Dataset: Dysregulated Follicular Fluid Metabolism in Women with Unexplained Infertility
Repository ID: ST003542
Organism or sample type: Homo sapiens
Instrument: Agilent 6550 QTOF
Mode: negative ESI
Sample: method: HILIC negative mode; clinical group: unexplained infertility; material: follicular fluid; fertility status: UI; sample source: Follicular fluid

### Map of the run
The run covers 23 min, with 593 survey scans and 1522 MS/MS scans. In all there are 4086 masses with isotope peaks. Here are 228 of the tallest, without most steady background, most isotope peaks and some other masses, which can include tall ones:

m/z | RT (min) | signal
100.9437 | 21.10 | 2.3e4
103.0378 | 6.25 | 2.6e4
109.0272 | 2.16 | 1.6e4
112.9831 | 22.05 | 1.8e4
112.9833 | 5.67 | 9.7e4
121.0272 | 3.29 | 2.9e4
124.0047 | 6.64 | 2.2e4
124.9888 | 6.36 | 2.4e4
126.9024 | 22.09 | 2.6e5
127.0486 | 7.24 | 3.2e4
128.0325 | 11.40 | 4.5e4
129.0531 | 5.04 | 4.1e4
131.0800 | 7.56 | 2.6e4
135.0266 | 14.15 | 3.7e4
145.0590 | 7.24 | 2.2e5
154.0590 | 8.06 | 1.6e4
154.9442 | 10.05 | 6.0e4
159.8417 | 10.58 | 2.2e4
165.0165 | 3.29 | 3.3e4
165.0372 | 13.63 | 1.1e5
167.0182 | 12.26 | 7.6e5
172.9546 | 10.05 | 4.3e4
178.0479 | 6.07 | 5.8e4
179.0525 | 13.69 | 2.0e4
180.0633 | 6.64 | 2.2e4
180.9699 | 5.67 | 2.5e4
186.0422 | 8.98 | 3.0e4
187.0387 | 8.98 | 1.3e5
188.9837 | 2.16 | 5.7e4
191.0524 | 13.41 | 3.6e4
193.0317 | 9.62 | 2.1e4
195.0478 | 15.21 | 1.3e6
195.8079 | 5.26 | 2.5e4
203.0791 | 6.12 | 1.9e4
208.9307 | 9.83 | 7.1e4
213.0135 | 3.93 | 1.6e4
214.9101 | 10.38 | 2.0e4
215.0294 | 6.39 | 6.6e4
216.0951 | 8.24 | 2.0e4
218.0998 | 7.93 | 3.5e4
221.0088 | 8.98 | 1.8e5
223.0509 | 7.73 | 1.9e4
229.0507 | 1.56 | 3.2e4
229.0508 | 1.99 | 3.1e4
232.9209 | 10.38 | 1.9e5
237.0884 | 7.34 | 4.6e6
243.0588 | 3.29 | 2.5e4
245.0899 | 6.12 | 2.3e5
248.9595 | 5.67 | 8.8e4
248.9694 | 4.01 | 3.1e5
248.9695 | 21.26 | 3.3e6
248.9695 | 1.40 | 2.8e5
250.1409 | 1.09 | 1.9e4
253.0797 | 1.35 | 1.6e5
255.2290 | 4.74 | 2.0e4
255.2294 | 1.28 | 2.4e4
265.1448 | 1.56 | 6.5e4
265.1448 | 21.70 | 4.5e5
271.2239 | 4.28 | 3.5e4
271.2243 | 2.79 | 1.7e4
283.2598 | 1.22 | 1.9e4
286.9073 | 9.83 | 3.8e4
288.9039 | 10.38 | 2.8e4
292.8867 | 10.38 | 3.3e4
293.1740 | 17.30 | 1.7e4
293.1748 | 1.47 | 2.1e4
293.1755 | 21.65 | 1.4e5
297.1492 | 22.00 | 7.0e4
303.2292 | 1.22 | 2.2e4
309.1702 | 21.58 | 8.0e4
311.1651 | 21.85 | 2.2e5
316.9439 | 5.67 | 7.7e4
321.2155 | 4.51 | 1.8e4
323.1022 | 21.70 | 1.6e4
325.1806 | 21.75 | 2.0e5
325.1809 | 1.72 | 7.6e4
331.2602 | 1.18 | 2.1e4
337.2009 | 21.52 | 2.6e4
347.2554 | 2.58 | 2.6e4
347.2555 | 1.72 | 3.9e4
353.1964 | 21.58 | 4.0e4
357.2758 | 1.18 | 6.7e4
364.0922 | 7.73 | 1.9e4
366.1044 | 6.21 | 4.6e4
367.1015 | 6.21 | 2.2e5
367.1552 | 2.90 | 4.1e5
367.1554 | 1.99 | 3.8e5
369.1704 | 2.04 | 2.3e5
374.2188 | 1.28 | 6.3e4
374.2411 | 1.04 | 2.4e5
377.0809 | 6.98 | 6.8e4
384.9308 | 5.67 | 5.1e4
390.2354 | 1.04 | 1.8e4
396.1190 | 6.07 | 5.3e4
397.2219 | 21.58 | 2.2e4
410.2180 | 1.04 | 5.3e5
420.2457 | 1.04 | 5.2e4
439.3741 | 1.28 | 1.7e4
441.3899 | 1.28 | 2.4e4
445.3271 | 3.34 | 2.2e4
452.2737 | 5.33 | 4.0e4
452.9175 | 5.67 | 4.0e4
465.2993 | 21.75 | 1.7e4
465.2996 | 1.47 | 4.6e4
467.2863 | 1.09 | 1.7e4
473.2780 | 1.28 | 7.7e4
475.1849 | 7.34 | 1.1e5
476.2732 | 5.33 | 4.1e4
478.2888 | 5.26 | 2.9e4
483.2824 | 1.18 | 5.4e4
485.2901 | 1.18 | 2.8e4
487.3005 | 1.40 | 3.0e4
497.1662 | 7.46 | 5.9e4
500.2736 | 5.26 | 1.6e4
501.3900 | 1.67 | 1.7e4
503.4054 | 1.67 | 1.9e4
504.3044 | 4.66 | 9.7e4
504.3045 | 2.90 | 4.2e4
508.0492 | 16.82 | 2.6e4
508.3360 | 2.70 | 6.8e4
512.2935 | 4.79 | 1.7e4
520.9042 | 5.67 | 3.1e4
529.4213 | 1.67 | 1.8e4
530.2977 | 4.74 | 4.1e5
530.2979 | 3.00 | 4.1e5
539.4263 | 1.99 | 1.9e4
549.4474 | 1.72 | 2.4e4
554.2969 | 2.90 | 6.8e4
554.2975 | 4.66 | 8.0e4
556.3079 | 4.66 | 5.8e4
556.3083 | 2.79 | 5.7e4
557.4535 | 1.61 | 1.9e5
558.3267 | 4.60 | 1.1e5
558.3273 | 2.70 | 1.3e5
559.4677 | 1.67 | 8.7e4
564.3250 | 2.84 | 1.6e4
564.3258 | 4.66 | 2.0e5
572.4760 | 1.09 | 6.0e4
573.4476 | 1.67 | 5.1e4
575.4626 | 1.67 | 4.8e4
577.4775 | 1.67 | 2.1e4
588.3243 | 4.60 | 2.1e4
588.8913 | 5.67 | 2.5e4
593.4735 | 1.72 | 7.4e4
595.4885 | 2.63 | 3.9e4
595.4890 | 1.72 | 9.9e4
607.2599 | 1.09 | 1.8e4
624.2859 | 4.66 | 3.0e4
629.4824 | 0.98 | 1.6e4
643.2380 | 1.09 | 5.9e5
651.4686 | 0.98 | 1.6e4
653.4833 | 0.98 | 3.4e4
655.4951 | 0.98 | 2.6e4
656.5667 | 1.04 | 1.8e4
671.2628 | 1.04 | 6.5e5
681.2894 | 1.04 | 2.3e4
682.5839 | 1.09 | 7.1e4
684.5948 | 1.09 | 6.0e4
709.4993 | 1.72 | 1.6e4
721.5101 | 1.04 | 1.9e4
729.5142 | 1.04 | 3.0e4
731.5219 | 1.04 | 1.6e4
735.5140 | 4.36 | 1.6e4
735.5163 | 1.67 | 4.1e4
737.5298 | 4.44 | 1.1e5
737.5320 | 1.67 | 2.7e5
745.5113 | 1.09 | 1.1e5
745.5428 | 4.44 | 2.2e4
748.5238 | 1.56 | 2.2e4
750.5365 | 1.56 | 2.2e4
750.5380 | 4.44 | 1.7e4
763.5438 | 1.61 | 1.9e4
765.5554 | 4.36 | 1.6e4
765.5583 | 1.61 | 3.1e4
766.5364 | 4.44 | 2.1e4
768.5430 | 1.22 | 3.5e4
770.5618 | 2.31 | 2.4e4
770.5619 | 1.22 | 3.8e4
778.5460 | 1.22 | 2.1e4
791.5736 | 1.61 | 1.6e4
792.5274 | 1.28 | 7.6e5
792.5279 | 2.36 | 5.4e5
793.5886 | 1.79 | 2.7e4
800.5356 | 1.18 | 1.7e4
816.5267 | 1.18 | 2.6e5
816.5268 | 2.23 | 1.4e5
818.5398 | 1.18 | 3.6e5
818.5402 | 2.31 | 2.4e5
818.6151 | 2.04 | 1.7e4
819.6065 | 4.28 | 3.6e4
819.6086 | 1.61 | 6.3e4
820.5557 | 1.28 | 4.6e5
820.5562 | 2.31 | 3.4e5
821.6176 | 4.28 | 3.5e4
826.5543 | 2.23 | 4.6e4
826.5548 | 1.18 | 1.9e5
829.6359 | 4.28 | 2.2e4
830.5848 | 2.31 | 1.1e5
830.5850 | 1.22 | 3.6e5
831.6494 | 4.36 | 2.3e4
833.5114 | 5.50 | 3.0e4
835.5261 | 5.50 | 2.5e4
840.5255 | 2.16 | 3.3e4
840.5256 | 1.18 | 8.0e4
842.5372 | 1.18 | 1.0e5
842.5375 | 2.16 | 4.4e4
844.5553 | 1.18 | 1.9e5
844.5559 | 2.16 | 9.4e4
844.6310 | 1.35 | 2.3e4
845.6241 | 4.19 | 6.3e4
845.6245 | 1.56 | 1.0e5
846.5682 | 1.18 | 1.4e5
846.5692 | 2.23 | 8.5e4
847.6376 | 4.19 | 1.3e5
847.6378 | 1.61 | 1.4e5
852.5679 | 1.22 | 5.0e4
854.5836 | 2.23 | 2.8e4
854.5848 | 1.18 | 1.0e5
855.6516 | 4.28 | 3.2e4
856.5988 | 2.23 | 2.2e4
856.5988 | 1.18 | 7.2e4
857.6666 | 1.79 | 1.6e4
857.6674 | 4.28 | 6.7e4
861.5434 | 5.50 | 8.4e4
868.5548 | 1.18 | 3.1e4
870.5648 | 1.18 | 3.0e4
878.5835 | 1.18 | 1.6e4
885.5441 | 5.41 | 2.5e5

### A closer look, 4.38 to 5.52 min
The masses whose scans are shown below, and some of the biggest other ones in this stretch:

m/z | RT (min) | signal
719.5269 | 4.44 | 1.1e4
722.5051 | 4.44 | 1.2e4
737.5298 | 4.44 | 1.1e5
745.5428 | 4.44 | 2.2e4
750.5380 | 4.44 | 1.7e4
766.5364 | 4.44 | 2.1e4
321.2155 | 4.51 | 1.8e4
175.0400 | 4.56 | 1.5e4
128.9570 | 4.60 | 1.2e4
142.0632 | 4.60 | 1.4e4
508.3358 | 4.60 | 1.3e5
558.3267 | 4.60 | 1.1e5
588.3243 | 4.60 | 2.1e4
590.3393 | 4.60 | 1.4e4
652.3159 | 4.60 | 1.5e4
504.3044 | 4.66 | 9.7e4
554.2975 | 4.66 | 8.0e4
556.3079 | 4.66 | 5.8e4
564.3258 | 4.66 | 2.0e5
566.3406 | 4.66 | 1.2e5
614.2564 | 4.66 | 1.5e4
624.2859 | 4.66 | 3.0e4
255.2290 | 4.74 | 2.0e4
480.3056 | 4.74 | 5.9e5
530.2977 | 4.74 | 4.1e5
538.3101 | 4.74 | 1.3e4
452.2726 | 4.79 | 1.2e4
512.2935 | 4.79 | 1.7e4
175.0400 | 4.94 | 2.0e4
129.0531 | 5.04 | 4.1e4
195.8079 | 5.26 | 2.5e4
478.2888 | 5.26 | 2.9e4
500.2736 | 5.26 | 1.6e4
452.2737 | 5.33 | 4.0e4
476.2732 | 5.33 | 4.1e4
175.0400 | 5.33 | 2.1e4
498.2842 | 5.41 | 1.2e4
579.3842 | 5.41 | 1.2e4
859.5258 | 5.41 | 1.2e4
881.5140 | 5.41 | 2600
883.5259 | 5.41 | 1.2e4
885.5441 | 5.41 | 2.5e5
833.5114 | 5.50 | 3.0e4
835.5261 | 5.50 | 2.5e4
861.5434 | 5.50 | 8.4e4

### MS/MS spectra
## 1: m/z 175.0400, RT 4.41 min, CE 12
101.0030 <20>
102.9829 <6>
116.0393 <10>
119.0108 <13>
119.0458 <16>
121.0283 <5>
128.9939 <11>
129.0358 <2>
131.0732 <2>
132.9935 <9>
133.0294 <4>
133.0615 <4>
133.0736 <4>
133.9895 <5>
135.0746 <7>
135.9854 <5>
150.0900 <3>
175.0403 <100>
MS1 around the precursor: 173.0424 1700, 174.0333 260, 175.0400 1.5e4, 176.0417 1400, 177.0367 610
Likely calcium adduct ion: CaC4H11N2O3-. A better scan would help confirm this.

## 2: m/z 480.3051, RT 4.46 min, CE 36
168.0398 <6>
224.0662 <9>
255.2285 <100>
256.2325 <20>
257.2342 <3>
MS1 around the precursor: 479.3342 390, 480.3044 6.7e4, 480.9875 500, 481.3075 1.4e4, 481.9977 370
Ion formula probably C23H47NO7P-. A better scan would help confirm this. Much of the strong signal is not assigned to this ion.

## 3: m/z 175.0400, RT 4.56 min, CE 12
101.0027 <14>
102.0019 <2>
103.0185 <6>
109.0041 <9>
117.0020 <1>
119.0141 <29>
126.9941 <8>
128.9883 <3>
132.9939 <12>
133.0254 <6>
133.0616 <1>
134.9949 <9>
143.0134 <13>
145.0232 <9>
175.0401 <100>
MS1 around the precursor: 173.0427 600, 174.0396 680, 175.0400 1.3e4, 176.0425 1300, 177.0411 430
Likely calcium adduct ion: CaC4H11N2O3-.

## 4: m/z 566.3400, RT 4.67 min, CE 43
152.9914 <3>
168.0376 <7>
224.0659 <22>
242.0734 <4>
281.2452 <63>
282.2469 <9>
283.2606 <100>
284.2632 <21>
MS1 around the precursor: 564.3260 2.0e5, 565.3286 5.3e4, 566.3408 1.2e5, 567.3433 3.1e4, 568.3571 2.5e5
Ion formula probably C27H53NO9P-. The call may need more than this one scan.
Peak assignments: 224.0659 C11H12O5-• | 281.2452 C18H33O2- | 283.2606 C18H35O2-

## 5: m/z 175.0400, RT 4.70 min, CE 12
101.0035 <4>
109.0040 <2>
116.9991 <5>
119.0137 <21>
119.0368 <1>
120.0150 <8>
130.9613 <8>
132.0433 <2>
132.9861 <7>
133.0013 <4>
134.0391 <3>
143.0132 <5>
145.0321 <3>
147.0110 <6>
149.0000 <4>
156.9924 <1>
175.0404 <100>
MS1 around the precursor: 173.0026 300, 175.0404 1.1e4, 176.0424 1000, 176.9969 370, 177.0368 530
Likely calcium adduct ion: CaC4H11N2O3-. A better scan would help confirm this.

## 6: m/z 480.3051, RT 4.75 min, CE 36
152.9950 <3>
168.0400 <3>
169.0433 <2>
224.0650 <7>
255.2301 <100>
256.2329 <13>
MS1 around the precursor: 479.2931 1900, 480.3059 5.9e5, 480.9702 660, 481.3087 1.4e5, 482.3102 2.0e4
C23H47NO7P-; most likely C23H48NO7P as [M-H]-. No structure assigned. Class: Glycerophospholipids.
Peak assignments: 255.2301 C16H31O2-

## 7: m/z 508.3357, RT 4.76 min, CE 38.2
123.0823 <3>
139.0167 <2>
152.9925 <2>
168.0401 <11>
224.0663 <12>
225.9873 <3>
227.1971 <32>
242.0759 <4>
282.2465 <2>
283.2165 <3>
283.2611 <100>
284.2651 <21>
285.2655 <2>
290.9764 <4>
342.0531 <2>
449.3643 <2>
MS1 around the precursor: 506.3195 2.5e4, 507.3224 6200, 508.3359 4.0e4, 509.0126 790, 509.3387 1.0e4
C25H51NO7P-; most likely C25H52NO7P as [M-H]-. No structure assigned. Class: Glycerophospholipids. A better scan would help confirm this.
Peak assignments: 224.0663 C7H15NO5P- | 283.2611 C18H35O2-
Possible structures for C25H52NO7P [M-H]- (probability): CCCCCCCCCCCCCCCCCC(=O)OCC(O)COP(=O)(O)OCCN(C)C 0.43 | other 0.57

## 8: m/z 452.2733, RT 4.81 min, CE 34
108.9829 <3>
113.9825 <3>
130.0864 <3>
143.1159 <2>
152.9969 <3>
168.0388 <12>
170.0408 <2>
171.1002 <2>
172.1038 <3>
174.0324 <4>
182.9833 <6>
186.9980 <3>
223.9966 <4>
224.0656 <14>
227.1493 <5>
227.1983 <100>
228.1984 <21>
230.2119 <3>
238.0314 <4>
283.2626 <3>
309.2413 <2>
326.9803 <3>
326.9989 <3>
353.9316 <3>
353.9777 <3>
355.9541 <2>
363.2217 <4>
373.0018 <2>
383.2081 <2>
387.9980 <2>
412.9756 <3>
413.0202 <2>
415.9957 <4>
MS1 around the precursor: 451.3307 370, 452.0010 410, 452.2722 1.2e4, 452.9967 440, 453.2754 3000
The ion is C21H43NO7P-. Much of the strong signal is not assigned to this ion.

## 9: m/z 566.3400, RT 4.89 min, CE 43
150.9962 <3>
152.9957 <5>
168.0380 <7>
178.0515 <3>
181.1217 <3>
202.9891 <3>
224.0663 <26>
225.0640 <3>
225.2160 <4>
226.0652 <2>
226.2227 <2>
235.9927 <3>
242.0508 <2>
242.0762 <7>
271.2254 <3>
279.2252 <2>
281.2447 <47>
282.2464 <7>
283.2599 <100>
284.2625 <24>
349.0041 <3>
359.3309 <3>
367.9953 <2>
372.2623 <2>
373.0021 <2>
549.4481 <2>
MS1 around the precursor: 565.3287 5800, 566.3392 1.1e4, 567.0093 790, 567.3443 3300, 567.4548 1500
Ion formula probably C27H53NO9P-. The call may need more than this one scan. Much of the strong signal is not assigned to this ion.

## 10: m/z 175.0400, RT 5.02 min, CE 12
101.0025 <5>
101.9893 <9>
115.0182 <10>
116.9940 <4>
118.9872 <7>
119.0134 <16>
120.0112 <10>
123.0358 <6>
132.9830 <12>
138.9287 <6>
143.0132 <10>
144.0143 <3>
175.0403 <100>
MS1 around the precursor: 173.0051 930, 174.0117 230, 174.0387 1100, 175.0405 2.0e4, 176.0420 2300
Neutral losses: CH4O to 143.0132, C2H4O2 to 115.0182. Formula: undetermined. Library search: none.

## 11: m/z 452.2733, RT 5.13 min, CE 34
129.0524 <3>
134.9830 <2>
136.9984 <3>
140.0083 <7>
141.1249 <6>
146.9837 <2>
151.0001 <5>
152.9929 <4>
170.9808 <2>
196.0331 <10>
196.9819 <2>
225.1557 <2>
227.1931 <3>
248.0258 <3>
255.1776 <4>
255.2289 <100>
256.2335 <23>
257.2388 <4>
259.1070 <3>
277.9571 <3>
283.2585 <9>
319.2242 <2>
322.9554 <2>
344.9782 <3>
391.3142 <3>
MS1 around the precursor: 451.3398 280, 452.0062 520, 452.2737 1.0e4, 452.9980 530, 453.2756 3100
The ion is C21H43NO7P-. A better scan would help confirm this.

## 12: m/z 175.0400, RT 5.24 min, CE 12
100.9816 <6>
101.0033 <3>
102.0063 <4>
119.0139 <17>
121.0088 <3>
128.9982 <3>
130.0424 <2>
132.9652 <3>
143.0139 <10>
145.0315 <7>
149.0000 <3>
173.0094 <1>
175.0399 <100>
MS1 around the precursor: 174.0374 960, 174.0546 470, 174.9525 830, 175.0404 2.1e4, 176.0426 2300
Likely calcium adduct ion: CaC4H11N2O3-. A better scan would help confirm this.

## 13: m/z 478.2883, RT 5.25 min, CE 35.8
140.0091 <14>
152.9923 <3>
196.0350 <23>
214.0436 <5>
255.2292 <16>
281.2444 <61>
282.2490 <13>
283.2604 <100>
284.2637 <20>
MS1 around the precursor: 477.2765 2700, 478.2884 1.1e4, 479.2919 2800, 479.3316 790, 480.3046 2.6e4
Level 3: LPE 18:1 | C23H46NO7P | [M-H]-.
Peak assignments: 283.2604 C18H35O2-

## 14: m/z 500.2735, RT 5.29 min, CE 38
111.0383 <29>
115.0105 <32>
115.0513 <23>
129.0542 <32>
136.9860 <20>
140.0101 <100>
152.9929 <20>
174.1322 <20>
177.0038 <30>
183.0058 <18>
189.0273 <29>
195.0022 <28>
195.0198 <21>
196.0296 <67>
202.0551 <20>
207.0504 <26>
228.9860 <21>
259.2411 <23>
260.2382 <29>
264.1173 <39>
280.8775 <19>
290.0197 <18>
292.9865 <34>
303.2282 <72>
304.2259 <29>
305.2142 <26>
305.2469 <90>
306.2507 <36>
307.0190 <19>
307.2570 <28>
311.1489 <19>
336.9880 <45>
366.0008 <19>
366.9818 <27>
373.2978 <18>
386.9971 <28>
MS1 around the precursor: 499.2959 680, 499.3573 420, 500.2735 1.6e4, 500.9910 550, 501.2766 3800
Appears at about the same time as scan 13, and together they fit one molecule, C23H46NO7P, as [M-H]- there and [M+Na-2H]- here. Without that clue: [M-H]- of LPE 20:4, C25H44NO7P (rule-based lipid annotation). The chain is known only by its carbons and double bonds.
Peak assignments: 129.0542 C6H9O3- | 140.0101 C2H7NO4P- | 183.0058 C4H8O6P- | 195.0198 C9H8O3P- | 259.2411 C19H31- | 304.2259 C19H30NO2- | 305.2469 C20H33O2- | 373.2978 C24H39NO2-•

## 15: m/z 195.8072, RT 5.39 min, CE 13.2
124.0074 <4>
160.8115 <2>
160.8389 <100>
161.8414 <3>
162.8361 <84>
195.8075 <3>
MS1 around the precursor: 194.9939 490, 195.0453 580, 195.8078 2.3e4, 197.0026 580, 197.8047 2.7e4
Likely inorganic or metal-containing ion.

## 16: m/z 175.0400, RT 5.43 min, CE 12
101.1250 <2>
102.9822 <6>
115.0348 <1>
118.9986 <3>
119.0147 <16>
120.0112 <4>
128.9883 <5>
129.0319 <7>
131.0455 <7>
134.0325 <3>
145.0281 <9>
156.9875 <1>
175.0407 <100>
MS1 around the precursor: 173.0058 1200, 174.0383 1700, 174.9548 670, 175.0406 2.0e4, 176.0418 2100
Likely calcium adduct ion: CaC4H11N2O3-. A better scan would help confirm this.

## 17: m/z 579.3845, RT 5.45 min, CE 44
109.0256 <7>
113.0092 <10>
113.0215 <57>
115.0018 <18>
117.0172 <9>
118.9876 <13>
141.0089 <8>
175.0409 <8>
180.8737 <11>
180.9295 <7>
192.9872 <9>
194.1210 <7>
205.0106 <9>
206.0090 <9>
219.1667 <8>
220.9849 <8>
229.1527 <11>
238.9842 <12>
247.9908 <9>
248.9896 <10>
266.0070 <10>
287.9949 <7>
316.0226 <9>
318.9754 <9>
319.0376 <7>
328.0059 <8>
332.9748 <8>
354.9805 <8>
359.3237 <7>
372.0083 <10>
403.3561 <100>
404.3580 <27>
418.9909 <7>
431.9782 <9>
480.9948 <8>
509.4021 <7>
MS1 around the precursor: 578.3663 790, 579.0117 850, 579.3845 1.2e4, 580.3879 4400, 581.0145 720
Ranked ion formulas (unconfirmed): C27H56N4O7P-, score 0.13. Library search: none.

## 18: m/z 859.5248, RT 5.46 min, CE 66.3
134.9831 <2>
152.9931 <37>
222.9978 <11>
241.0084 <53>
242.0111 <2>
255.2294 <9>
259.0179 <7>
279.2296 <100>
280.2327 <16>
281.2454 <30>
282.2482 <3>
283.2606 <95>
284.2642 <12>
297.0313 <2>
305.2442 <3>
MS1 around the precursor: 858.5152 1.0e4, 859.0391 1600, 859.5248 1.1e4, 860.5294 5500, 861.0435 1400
[M-H]- of PI 18:1_18:2, C45H81O13P (rule-based lipid annotation).
Peak assignments: 255.2294 C16H31O2- | 279.2296 C18H31O2- | 281.2454 C18H33O2- | 283.2606 C18H35O2-

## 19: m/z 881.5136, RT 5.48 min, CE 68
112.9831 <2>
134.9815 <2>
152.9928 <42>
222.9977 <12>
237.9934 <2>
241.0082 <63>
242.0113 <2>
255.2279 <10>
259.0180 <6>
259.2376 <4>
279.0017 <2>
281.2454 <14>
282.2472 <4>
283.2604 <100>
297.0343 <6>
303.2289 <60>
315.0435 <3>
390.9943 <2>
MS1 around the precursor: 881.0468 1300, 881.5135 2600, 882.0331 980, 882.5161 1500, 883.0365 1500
Comes out with scan 18, and together they fit one molecule, C45H81O13P, as [M-H]- there and [M+Na-2H]- here. Probably PI 36:3, C45H81O13P, as [M+Na-2H]-. This ion alone may not settle the call. The spectrum may be mixed.
Peak assignments: 152.9928 CH7NaO5P- | 222.9977 C4H9NaO7P- | 241.0082 C4H11NaO8P- | 283.2604 C18H35O2-

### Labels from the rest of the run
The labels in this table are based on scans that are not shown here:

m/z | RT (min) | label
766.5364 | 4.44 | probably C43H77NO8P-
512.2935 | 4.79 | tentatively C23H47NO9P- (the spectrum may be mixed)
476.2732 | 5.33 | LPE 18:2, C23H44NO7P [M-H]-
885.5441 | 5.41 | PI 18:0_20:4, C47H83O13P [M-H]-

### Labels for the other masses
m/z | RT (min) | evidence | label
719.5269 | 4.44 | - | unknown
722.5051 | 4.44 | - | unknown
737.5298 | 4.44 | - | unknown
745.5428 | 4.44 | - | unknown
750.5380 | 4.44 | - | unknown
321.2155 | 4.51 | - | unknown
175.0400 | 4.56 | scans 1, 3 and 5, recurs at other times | probably a calcium adduct ion (perhaps background, or a peak's tail)
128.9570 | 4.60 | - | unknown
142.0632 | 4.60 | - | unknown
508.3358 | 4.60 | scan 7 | probably C25H52NO7P [M-H]-
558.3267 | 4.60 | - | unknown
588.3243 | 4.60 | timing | probably [M-H+HCOONa]- of the molecule that gives 566.3406 (tentatively C26H52NO7P)
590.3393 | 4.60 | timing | probably [M-H+CH3COONa]- of the molecule that gives 508.3358 (C25H52NO7P)
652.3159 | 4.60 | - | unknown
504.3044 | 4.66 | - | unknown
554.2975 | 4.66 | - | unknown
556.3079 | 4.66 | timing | probably [M+Cl]- of the molecule that gives 566.3406 (tentatively C26H52NO7P)
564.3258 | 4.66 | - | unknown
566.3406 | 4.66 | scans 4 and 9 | tentatively C27H53NO9P-, which with 556.3079 and 588.3243 fits [M+HCOO]- of C26H52NO7P
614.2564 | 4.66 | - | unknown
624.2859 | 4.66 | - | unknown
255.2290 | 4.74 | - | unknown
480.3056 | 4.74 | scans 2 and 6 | probably C23H48NO7P [M-H]-
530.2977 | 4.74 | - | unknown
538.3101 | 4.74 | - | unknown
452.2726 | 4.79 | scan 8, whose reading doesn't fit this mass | unknown
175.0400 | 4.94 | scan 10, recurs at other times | unknown (perhaps background, or a peak's tail)
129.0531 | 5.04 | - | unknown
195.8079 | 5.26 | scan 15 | probably an inorganic or metal-containing ion
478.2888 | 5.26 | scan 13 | LPE 18:1, C23H46NO7P [M-H]-
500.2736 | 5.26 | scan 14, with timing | LPE 20:4, C25H44NO7P [M-H]-, though it may just be [M+Na-2H]- of the molecule that gives 478.2888 (LPE 18:1)
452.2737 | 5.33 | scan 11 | probably C21H43NO7P-
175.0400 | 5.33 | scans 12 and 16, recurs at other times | probably a calcium adduct ion (perhaps background, or a peak's tail)
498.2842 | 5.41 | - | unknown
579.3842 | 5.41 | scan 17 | unknown
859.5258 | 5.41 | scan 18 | PI 18:1_18:2, C45H81O13P [M-H]-
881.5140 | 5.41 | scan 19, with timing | probably [M+Na-2H]- of the molecule that gives 859.5258 (PI 18:1_18:2)
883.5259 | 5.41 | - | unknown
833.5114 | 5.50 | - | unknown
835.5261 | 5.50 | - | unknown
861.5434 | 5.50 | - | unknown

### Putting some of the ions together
- At 4.60 min, 2 masses probably come from one molecule, C25H52NO7P: 508.3358 [M-H]- and 590.3393 [M-H+CH3COONa]-.
- At 4.66 min, 3 masses probably come from one molecule, C26H52NO7P: 566.3406 [M+HCOO]-, 556.3079 [M+Cl]- and 588.3243 [M-H+HCOONa]-.
- At 5.41 min, 2 masses probably come from one molecule, PI 18:1_18:2 (C45H81O13P): 859.5258 [M-H]- and 881.5140 [M+Na-2H]-.